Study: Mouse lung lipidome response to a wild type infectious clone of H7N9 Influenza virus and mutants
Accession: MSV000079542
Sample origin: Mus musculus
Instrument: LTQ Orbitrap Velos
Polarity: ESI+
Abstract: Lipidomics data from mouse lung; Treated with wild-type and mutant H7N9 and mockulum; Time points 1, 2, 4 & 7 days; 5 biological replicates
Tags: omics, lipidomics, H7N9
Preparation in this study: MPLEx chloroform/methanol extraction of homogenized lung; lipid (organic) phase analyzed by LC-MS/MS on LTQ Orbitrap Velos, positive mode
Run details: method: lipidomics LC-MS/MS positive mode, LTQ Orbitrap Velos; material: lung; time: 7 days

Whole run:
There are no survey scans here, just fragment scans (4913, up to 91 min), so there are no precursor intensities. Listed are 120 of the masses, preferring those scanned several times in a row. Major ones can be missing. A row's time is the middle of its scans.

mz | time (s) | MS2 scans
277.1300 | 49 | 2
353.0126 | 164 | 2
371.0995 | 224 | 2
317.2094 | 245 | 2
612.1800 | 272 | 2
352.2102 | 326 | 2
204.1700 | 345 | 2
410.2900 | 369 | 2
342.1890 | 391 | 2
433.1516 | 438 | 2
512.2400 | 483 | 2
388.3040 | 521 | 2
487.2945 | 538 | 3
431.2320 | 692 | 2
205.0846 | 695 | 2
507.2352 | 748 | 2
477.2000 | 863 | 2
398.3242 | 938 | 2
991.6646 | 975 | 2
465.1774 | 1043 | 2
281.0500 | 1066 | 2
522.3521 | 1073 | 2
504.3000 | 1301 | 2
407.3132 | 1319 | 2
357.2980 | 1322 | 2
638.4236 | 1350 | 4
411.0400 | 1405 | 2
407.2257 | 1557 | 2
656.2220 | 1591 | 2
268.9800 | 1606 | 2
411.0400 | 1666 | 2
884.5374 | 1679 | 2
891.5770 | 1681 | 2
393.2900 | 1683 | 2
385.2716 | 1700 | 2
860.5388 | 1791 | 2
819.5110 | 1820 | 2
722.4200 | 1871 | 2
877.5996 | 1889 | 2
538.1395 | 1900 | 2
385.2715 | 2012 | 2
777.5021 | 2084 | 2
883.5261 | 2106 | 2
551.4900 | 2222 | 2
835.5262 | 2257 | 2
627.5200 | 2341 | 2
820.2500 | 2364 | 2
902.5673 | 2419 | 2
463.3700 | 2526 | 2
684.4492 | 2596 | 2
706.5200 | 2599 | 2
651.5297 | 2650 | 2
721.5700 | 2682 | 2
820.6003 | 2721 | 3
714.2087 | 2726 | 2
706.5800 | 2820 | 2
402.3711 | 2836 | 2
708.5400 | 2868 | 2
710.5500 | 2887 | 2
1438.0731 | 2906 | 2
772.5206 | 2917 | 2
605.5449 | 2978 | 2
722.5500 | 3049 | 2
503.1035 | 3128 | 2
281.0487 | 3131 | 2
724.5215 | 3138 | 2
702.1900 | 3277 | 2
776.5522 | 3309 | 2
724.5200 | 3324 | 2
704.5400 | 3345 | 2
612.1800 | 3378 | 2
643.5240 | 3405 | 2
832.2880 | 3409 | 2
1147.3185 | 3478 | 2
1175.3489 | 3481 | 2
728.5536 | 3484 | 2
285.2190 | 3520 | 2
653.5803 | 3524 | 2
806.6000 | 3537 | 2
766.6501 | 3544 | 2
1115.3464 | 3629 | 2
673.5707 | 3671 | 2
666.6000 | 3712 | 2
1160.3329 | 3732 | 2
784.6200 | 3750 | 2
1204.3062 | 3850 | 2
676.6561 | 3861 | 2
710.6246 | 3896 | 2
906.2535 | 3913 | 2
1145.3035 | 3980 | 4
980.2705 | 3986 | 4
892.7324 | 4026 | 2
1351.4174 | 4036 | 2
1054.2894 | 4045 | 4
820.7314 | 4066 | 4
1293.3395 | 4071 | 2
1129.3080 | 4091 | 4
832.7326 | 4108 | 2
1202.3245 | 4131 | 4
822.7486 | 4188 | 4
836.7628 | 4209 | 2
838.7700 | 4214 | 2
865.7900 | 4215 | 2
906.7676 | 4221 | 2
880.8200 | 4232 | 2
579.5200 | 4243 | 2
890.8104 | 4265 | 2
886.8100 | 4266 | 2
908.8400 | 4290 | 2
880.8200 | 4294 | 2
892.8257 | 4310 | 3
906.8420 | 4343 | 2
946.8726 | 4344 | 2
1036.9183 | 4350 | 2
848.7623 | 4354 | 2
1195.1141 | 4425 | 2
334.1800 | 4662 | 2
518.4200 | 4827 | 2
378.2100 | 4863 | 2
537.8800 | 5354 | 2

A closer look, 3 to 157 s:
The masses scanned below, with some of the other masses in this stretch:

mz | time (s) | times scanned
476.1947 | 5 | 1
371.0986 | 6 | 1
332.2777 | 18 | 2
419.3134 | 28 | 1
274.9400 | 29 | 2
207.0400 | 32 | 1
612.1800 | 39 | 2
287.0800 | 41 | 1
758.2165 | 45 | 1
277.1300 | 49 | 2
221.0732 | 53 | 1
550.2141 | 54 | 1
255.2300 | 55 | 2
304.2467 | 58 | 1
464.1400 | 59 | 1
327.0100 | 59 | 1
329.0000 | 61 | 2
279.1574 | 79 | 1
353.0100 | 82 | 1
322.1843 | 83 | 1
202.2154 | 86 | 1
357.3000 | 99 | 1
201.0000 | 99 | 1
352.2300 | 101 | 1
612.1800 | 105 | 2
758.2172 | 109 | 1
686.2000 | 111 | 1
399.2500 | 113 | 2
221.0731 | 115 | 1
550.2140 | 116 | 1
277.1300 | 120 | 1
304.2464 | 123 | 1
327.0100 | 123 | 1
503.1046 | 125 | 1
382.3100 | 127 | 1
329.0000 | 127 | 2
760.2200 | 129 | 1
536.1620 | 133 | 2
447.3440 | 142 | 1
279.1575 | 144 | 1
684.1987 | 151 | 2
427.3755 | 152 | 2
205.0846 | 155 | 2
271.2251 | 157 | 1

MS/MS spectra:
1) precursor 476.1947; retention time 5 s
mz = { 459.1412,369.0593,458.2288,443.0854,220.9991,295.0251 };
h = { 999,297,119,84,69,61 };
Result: Reads as siloxane background ion. This scan alone may not settle the call.

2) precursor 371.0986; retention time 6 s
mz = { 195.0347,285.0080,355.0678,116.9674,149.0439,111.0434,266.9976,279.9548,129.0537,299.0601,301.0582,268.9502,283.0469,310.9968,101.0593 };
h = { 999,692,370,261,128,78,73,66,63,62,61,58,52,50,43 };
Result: Reads as siloxane background ion.

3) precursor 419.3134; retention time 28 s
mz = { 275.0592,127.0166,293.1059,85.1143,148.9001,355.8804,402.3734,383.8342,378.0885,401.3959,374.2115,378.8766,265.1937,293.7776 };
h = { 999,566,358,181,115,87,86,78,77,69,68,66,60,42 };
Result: Best ion formula, uncertain: C26H43O4+. Much of the strong signal is not assigned to this ion.

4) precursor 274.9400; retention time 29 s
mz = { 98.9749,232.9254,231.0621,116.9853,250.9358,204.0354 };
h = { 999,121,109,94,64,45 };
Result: Reads as inorganic or metal-containing ion.

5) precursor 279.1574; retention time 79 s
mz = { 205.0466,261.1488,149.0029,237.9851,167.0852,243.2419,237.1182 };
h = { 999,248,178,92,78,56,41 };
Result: Best ion formula, uncertain: C16H23O4+. Much of the strong signal is not assigned to this ion.

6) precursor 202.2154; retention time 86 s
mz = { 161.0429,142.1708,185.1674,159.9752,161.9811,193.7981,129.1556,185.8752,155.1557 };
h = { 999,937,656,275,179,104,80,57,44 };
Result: Best ion formula, uncertain: C12H28NO+. Much of the strong signal is not assigned to this ion.

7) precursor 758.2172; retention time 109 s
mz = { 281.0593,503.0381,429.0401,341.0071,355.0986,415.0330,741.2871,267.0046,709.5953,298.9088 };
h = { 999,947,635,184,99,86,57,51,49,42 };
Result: Reads as siloxane background ion. This scan alone may not settle the call.

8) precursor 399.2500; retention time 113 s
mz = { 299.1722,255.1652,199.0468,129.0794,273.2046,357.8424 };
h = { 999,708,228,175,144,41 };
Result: Ion formula C18H40O7P+; adduct and structure open. This scan alone may not settle the call. Much of the strong signal is not assigned to this ion.

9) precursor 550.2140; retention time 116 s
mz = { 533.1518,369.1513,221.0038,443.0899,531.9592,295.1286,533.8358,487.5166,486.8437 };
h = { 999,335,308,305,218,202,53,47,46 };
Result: Reads as siloxane background ion. This scan alone may not settle the call.

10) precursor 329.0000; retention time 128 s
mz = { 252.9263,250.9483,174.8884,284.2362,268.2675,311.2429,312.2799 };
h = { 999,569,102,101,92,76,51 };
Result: C10H14KN2O4S2+; most likely C10H14N2O4S2 as [M+K]+. No structure assigned. This scan alone may not settle the call.
Assigned peaks: m/z 252.9263 C7H4KNO3S2+•

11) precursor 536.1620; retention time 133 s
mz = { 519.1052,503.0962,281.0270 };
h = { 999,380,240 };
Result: Reads as siloxane background ion. This scan alone may not settle the call.

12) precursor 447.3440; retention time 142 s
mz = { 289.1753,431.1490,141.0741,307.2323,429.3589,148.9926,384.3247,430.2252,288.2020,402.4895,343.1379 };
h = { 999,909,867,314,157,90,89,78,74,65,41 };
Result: Best ion formula, uncertain: C28H47O4+. Much of the strong signal is not assigned to this ion.

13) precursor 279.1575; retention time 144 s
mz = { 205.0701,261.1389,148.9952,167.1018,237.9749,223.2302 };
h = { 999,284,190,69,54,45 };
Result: Best ion formula, uncertain: C16H23O4+. This scan alone may not settle the call. Much of the strong signal is not assigned to this ion.

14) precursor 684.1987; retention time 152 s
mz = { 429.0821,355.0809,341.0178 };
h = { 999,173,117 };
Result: Reads as siloxane background ion. This scan alone may not settle the call.

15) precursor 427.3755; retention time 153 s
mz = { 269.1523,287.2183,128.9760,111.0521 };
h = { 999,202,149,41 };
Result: Ion formula C26H51O4+; adduct and structure open. This scan alone may not settle the call. Much of the strong signal is not assigned to this ion.

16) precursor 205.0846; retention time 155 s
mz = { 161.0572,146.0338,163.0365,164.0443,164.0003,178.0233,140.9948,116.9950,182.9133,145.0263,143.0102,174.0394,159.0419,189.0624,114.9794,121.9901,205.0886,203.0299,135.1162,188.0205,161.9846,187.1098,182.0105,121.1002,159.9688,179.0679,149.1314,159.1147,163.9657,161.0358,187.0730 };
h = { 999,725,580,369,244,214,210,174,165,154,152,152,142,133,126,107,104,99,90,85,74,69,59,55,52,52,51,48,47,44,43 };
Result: Best ion formula, uncertain: C12H13O3+. This spectrum alone may not be enough to confirm it.

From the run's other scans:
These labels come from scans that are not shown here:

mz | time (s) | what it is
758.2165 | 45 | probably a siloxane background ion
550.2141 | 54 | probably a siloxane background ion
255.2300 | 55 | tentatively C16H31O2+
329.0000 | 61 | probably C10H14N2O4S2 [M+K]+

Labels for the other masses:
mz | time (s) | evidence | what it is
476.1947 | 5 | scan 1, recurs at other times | probably a siloxane background ion (perhaps background, or a peak's tail)
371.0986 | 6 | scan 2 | probably a siloxane background ion
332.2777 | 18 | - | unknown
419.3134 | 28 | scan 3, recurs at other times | tentatively C26H43O4+ (the spectrum may be mixed) (perhaps background, or a peak's tail)
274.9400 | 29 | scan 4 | probably an inorganic or metal-containing ion
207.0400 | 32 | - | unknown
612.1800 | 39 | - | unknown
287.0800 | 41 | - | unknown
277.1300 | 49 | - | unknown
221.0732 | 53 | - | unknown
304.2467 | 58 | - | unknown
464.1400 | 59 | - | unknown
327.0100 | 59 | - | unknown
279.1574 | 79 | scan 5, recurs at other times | tentatively C16H23O4+ (the spectrum may be mixed) (perhaps background, or a peak's tail)
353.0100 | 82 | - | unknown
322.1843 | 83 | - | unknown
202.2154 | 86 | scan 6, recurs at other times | tentatively C12H28NO+ (the spectrum may be mixed) (perhaps background, or a peak's tail)
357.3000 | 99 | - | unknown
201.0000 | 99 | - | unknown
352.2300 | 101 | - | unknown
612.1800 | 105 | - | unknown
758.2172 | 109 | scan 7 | probably a siloxane background ion
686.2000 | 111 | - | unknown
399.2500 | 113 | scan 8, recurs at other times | probably C18H40O7P+ (the spectrum may be mixed) (perhaps background, or a peak's tail)
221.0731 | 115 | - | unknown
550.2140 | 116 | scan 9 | probably a siloxane background ion
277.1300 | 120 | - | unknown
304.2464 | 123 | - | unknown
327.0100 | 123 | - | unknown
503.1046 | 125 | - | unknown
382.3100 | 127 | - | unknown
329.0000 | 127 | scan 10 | probably C10H14N2O4S2 [M+K]+
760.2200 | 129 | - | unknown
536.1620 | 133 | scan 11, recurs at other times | probably a siloxane background ion (perhaps background, or a peak's tail)
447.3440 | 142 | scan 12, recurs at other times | tentatively C28H47O4+ (the spectrum may be mixed) (perhaps background, or a peak's tail)
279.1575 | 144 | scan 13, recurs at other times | tentatively C16H23O4+ (the spectrum may be mixed) (perhaps background, or a peak's tail)
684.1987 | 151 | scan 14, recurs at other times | probably a siloxane background ion (perhaps background, or a peak's tail)
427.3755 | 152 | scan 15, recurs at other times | probably C26H51O4+ (the spectrum may be mixed) (perhaps background, or a peak's tail)
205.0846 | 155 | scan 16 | tentatively C12H13O3+
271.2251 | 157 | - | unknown